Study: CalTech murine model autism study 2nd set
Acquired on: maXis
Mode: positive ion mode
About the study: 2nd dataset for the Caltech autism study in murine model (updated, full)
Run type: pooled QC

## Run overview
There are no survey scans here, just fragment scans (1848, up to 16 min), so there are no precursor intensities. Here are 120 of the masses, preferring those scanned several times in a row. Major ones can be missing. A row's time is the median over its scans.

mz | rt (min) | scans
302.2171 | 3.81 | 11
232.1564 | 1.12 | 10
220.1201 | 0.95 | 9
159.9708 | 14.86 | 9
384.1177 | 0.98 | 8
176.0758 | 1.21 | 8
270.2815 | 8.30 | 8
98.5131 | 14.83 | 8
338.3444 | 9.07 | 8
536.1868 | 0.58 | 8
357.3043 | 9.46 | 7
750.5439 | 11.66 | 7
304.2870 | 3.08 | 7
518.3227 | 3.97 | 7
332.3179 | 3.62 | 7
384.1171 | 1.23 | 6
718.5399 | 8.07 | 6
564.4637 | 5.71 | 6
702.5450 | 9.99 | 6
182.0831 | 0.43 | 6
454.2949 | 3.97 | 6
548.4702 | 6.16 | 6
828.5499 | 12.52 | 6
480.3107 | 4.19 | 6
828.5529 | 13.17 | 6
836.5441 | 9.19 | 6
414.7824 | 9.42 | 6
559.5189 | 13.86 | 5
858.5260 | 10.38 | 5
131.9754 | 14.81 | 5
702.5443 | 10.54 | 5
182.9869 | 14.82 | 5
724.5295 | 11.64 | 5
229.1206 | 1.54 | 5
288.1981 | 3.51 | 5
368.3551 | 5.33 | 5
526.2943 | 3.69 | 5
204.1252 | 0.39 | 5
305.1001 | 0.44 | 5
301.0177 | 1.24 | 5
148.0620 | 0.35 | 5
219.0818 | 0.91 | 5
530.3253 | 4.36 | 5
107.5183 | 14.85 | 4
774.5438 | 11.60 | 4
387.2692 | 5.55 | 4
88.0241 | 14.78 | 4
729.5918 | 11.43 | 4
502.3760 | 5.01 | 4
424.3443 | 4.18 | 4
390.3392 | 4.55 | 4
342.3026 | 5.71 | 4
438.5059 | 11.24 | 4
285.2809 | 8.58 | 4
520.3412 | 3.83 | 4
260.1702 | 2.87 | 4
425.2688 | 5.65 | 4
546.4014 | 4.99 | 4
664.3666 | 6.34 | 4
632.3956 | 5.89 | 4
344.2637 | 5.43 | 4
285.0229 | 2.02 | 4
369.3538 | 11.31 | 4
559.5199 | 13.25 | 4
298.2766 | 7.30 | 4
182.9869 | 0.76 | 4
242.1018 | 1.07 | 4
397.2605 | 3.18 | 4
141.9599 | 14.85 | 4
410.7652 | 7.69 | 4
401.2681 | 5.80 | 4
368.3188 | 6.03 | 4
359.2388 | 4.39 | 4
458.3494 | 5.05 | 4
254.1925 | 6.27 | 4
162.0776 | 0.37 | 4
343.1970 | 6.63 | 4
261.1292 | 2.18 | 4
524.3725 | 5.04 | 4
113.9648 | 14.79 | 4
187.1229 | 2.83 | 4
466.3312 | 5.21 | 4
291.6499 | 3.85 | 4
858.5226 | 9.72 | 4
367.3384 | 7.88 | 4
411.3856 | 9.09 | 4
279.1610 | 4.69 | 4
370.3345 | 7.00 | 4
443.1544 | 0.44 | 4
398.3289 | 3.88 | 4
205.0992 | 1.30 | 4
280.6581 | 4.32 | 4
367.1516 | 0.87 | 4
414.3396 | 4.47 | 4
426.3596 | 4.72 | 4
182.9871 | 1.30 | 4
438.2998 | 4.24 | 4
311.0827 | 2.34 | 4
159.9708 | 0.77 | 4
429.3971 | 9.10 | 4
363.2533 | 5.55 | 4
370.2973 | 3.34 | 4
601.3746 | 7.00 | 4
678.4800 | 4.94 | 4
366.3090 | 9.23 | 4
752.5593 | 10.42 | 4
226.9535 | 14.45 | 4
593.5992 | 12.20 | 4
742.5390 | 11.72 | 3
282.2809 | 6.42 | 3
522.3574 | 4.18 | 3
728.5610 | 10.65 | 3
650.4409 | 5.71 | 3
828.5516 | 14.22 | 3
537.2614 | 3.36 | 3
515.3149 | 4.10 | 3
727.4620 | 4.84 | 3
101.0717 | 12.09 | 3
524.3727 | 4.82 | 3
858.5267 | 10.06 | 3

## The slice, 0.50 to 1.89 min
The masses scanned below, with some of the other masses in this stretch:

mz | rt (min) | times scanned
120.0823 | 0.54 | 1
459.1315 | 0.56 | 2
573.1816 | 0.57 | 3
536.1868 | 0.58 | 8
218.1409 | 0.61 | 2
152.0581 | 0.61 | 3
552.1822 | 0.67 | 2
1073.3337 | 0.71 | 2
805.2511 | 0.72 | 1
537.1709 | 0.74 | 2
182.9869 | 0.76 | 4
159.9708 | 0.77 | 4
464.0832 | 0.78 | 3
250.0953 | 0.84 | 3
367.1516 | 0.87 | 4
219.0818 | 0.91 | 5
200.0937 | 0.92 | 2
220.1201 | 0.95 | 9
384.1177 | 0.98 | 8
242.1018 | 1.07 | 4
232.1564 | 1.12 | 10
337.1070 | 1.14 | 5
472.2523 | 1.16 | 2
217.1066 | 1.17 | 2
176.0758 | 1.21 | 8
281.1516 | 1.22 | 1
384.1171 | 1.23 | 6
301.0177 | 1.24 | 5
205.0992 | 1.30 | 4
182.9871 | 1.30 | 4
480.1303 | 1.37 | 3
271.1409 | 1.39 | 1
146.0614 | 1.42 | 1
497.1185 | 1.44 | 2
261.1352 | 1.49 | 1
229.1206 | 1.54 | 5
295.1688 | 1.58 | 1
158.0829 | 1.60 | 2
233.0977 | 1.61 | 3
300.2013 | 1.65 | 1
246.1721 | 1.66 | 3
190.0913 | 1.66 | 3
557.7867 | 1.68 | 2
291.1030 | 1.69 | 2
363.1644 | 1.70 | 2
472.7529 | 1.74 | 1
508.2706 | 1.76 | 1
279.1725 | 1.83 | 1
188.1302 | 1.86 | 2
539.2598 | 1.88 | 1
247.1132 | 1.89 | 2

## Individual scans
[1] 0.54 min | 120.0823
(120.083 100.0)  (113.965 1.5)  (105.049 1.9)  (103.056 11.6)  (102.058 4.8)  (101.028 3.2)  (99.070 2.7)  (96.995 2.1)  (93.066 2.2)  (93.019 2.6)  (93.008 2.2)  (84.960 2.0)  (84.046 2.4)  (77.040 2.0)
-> Tentative composition C8H10N+. A better scan would help confirm this.

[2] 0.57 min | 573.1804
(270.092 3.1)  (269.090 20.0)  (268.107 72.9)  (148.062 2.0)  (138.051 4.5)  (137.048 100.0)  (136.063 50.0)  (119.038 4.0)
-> Candidate ion formulas, none certain: C20H33N2O17+, score 0.10. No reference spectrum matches.

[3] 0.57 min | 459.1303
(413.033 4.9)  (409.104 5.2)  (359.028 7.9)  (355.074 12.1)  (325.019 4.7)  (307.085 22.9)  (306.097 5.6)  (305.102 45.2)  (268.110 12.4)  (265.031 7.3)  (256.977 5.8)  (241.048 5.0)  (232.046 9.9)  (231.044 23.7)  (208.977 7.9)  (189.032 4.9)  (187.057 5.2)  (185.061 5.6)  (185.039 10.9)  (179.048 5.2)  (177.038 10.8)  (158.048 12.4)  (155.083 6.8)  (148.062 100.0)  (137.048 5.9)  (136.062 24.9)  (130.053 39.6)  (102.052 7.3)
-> Likely metal adduct ion. Estimated probability 0.52.

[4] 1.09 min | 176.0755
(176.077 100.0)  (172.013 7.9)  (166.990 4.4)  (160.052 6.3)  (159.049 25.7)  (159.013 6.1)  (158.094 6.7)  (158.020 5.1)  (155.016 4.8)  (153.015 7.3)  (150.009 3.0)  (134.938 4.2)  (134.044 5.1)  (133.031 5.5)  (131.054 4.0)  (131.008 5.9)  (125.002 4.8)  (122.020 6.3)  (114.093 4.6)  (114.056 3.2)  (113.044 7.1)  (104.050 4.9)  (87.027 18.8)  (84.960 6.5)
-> Tentative composition C7H14NO2S+.

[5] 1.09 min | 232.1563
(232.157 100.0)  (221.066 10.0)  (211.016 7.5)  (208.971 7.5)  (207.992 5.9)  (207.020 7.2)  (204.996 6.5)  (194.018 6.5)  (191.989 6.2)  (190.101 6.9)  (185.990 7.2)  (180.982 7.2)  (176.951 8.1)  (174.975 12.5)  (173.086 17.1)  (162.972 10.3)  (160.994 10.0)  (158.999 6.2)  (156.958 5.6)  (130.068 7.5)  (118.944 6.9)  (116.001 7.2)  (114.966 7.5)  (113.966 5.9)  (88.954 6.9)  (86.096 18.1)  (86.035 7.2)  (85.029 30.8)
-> Ion formula C11H22NO4+; adduct and structure open. A better scan would help confirm this.

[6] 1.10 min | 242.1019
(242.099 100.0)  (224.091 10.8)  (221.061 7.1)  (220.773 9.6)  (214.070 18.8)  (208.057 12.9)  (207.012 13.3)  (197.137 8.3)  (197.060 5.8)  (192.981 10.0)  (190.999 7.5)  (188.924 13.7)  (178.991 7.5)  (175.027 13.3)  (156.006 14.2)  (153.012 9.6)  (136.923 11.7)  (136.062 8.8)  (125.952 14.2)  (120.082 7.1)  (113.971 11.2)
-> Ion formula C9H17NNaO5+; adduct and structure open. This ion alone may not settle the call.

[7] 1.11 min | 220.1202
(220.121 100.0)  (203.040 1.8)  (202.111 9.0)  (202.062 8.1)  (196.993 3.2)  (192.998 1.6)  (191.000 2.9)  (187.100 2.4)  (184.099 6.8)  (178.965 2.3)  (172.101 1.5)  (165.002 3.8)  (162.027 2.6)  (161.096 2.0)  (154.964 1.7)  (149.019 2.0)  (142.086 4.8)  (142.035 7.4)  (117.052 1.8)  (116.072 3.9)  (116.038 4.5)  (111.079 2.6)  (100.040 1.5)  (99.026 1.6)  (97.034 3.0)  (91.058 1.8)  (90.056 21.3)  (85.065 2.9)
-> C9H18NO5+; most likely C9H17NO5 as [M+H]+. No structure assigned. Estimated probability 0.90.
Candidates for C9H17NO5 [M+H]+, with the chance of each:
pantothenic acid, CC(C)(CO)C(O)C(=O)NCCC(=O)O (0.41)
2-[(2,4-dihydroxy-3,3-dimethylbutanoyl)amino]propanoic acid, CC(NC(=O)C(O)C(C)(C)CO)C(=O)O (0.06)
something else (0.53)
Peak formulas, by exact mass:
85.065 C5H9O+ (C4H9NO4 lost)
90.056 C3H8NO2+ (C6H10O3 lost)
100.040 C4H6NO2+ (C5H12O3 lost)
116.072 C5H10NO2+ (C4H8O3 lost)
142.086 C7H12NO2+ (C2H6O3 lost)
184.099 C9H14NO3+ (2 H2O lost)
202.111 C9H16NO4+ (H2O lost)
220.121 C9H18NO5+ precursor

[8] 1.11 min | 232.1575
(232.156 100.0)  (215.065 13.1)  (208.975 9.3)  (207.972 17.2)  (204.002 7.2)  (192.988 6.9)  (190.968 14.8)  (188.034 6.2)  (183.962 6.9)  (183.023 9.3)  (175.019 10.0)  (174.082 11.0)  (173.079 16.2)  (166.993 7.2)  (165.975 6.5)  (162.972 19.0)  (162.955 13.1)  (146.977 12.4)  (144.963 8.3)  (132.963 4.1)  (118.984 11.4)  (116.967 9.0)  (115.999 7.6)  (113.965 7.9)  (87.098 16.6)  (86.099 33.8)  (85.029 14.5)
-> Ion formula C11H22NO4+; adduct and structure open. A better scan would help confirm this.

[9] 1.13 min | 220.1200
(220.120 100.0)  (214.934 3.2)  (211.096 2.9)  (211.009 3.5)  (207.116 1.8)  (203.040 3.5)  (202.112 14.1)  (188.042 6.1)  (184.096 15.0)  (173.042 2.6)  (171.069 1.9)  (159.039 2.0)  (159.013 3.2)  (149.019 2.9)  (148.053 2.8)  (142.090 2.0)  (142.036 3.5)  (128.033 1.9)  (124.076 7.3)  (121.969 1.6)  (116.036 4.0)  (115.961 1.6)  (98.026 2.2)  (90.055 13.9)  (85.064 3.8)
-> C9H18NO5+; most likely C9H17NO5 as [M+H]+. No structure assigned.

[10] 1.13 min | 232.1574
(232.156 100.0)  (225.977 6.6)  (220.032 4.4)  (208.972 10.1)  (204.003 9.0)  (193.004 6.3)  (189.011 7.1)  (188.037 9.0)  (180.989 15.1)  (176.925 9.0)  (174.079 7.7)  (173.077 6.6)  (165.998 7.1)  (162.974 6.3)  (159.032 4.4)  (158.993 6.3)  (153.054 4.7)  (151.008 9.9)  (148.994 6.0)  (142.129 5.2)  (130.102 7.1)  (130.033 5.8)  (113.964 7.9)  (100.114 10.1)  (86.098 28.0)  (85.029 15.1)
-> Ion formula C11H22NO4+; adduct and structure open. A better scan would help confirm this.

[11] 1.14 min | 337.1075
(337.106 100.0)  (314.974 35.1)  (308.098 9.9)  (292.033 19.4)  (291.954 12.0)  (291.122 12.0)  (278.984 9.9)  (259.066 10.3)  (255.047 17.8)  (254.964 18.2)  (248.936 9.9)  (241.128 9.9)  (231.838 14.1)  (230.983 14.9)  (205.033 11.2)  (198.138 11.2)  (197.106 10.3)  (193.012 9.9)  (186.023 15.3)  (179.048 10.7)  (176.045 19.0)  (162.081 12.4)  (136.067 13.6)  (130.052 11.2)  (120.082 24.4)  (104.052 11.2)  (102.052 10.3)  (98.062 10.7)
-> Small ions: 120.082 C8H10N+. No formula scored well. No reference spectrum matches.

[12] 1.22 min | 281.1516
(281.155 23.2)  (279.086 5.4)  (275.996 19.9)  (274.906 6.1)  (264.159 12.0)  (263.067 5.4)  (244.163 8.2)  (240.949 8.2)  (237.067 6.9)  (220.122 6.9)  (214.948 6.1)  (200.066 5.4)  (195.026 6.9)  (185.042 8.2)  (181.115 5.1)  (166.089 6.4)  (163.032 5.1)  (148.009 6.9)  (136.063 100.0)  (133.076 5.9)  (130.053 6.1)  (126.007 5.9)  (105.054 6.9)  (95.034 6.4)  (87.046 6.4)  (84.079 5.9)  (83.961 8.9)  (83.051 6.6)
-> [M+H]+ of C14H20N2O4; a weak lead is Tyrosyl-Valine, CC(C)C(NC(=O)C(N)Cc1ccc(O)cc1)C(=O)O or something close to it. A better scan would help confirm this. Estimated probability 0.52.
Peak formulas, by exact mass:
83.051 C5H7O+ (C9H14N2O3 lost)
87.046 C4H7O2+ (C10H14N2O2 lost)
95.034 C2H7O4+ (C12H14N2 lost)
105.054 C4H9O3+ (C10H12N2O lost)
133.076 C8H9N2+ (C6H12O4 lost)
136.063 C4H10NO4+ (C10H11N lost)
166.089 C9H12NO2+ (C5H9NO2 lost)
281.155 C14H21N2O4+ precursor

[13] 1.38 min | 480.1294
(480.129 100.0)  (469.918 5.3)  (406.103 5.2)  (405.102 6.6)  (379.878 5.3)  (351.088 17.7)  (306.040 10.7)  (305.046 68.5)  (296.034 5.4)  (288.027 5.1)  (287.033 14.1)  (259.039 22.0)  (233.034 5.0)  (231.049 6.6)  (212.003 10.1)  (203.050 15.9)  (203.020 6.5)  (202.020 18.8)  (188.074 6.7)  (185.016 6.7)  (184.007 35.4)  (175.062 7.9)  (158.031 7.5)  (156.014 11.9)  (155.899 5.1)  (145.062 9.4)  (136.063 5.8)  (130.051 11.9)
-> C17H26N3O11S+; most likely C17H25N3O11S as [M+H]+. No structure assigned. Estimated probability 0.91. Likely class: Carboxylic acids and derivatives.
Peak formulas, by exact mass:
130.051 C5H8NO3+
136.063 C4H10NO4+
145.062 C5H9N2O3+
158.031 C2H8NO7+
175.062 C7H11O5+
184.007 C7H6NO3S+
305.046 C10H13N2O7S+ (C7H13NO4 lost)
306.040 C9H12N3O7S+ (C8H14O4 lost)
351.088 C12H19N2O8S+ (C5H7NO3 lost)
405.102 C15H21N2O9S+ (C2H5NO2 lost)
480.129 C17H26N3O11S+ precursor

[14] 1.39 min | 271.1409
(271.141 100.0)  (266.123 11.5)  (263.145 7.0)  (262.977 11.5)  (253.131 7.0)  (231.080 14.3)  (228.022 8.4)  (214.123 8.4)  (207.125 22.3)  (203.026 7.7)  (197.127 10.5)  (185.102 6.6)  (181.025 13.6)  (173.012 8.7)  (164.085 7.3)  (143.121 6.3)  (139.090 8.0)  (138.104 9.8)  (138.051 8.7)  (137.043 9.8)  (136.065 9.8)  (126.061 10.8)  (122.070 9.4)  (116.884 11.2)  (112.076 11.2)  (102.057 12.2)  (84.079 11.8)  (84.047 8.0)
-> Losses from the precursor: H2O to 253.131, CH2O2 + H2O to 207.125. Small ions: 102.057 C4H8NO2+. No formula scored well. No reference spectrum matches.

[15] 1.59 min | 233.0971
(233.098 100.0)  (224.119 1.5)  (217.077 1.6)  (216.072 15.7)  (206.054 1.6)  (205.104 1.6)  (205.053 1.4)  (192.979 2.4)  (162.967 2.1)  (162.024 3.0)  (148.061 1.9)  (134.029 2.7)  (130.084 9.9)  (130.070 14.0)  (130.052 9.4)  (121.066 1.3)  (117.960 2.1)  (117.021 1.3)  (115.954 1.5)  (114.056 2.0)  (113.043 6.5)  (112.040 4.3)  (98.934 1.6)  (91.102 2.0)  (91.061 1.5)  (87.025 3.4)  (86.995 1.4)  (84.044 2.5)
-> Tentative composition C9H17N2O3S+. Estimated probability 0.83.
Peak formulas, by exact mass:
84.044 C4H6NO+ (C5H11NO2S lost)
112.040 C5H6NO2+ (C4H11NOS lost)
113.043 C6H9S+ (C3H8N2O3 lost)
114.056 C5H8NO2+ (C4H9NOS lost)
117.960 C2NO3S+ (C7H17N lost)
121.066 C8H9O+
130.052 C5H8NO3+ (C4H9NS lost)
130.070 C6H12NS+ (C3H5NO3 lost)
134.029 C4H8NO2S+ (C5H9NO lost)
162.024 C5H8NO3S+ (C4H9N lost)
205.104 C8H17N2O2S+ (CO lost)
216.072 C9H14NO3S+ (NH3 lost)
233.098 C9H17N2O3S+ precursor

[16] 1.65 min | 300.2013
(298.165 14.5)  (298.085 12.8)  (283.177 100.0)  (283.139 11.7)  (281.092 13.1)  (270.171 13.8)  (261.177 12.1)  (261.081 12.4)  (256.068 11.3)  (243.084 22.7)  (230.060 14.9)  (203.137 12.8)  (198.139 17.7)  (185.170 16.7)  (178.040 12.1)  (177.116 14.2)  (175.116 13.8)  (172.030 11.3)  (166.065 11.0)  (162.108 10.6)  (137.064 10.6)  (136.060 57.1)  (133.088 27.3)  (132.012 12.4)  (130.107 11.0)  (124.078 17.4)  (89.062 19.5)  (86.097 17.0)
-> Losses from the precursor: NH3 to 283.177. Small ions: 86.097 C5H12N+. No formula scored well. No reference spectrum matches.

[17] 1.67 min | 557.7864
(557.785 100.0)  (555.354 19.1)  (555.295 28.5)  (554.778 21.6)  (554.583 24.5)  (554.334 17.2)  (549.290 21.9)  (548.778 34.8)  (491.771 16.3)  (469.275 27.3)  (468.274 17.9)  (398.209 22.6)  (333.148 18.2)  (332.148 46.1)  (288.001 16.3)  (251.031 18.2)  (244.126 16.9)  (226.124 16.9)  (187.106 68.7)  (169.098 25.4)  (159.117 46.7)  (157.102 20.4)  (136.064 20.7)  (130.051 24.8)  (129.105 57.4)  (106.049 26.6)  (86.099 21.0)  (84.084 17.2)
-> Small ions: 106.049 C3H8NO3+, 86.099 C5H12N+. No formula scored well. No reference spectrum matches.

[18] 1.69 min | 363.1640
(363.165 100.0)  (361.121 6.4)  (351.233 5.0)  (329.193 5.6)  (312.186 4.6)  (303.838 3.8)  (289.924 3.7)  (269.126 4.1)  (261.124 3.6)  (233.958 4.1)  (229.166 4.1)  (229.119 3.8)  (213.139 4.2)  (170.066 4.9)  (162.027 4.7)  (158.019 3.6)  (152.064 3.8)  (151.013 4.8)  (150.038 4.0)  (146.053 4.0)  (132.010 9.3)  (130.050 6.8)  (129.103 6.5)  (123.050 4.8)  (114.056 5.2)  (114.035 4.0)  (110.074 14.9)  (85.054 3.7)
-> Small ions: 114.056 C5H8NO2+. No formula scored well. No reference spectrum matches.

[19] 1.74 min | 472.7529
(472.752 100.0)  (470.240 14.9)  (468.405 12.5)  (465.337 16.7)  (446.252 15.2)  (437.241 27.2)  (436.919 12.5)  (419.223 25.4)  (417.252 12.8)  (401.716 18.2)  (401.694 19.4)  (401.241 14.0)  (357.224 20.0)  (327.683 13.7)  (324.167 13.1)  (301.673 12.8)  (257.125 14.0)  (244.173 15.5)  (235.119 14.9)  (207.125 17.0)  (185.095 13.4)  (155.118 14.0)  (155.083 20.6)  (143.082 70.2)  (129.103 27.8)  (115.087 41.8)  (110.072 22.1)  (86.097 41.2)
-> Small ions: 115.087 C5H11N2O+, 86.097 C5H12N+. No formula scored well. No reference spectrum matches.

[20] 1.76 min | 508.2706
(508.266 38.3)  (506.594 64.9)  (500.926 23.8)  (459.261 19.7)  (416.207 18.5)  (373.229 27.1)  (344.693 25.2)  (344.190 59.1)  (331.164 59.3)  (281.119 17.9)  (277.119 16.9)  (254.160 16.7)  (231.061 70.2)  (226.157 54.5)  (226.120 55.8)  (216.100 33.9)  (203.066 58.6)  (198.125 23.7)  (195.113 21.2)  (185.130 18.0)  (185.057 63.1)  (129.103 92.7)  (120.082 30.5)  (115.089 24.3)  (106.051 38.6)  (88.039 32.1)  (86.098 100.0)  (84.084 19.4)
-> Small ions: 115.089 C5H11N2O+, 88.039 C3H6NO2+, 86.098 C5H12N+. No formula scored well. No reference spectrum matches.

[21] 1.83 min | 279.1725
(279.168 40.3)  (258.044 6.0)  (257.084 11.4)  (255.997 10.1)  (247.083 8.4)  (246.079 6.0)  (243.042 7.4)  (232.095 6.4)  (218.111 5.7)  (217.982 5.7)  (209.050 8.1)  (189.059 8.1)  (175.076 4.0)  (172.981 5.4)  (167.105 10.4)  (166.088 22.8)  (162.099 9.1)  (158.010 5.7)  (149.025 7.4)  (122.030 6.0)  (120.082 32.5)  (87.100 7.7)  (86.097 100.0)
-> C15H23N2O3+; most likely C15H22N2O3 as [M+H]+. No structure assigned. Estimated probability 0.92. Likely class: Carboxylic acids and derivatives.
Candidates for C15H22N2O3 [M+H]+, with the chance of each:
H-Leu-Phe-OH, CC(C)CC(N)C(=O)NC(Cc1ccccc1)C(=O)O (0.25)
H-Ile-Phe, CCC(C)C(N)C(=O)NC(Cc1ccccc1)C(=O)O (0.04)
something else (0.71)
Peak formulas, by exact mass:
86.097 C5H12N+ (C10H11NO3 lost)
120.082 C8H10N+ (C7H13NO3 lost)
149.025 C8H5O3+ (C7H18N2 lost)
166.088 C9H12NO2+ (C6H11NO lost)
175.076 C11H11O2+ (C4H12N2O lost)

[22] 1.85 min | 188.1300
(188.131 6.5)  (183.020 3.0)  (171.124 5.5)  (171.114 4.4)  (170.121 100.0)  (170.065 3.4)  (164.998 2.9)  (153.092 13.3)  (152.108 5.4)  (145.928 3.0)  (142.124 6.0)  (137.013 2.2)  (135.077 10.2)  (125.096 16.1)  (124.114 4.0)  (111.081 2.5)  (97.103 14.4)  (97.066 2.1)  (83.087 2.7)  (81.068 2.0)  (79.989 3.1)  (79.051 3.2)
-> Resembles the [M+H]+ spectrum of Azelaic acid (O=C(O)CCCCCCCC(=O)O, m/z 189.1121); the precursor differs by +HN -O. Likely C9H17NO3, observed as [M+H]+. The formula is firmer than the structure.
Peak formulas, by exact mass:
83.087 C6H11+ (C3H7NO3 lost)
97.103 C7H13+ (C2H5NO3 lost)
124.114 C8H14N+ (CH2O2 + H2O lost)
125.096 C8H13O+ (CH5NO2 lost)
142.124 C8H16NO+ (CH2O2 lost)
152.108 C9H14NO+ (2 H2O lost)
153.092 C9H13O2+ (H2O + NH3 lost)
170.121 C9H16NO2+ (H2O lost)
188.131 C9H18NO3+ precursor

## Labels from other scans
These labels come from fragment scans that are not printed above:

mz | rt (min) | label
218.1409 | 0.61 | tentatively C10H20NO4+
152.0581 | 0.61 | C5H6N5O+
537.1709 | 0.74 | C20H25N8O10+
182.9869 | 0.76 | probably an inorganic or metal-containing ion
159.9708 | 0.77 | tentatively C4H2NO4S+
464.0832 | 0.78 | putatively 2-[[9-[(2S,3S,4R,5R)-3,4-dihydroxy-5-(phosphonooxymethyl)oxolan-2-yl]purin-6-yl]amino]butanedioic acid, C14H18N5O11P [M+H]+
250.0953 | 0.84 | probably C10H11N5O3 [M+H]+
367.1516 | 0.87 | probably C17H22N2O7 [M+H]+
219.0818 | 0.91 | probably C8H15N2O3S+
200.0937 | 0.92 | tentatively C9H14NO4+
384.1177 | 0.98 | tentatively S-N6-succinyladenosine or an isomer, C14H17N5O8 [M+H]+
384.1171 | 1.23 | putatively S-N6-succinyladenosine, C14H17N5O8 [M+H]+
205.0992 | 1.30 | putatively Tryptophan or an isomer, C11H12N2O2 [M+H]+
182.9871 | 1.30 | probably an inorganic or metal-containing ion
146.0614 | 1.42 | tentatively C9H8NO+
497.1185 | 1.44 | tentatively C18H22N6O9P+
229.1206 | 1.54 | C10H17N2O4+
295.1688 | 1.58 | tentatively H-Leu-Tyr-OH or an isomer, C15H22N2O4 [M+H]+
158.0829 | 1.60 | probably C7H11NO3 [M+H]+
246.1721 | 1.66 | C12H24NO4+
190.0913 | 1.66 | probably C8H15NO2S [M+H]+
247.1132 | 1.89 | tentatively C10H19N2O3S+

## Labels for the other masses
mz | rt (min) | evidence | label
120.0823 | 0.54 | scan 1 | tentatively C8H10N+
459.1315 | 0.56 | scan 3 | probably a metal adduct ion
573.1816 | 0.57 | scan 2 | unknown
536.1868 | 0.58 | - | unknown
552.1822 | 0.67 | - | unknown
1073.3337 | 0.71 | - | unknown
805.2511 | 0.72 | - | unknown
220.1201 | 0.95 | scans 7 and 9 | probably C9H17NO5 [M+H]+
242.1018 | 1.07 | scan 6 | probably C9H17NNaO5+
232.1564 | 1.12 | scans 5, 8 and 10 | probably C11H22NO4+
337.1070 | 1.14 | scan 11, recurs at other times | unknown (perhaps background, or a peak's tail)
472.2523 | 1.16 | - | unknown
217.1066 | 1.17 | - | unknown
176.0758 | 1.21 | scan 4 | tentatively C7H14NO2S+
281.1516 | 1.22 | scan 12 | tentatively Tyrosyl-Valine or an isomer, C14H20N2O4 [M+H]+
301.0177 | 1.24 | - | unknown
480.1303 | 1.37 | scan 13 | probably C17H25N3O11S [M+H]+
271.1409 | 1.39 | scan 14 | unknown
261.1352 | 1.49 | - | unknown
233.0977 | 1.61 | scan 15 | tentatively C9H17N2O3S+
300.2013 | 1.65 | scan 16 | unknown
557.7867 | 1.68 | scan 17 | unknown
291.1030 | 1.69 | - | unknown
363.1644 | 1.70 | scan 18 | unknown
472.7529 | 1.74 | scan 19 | unknown
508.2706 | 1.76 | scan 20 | unknown
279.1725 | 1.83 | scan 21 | probably C15H22N2O3 [M+H]+
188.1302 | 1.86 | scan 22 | probably C9H17NO3 [M+H]+
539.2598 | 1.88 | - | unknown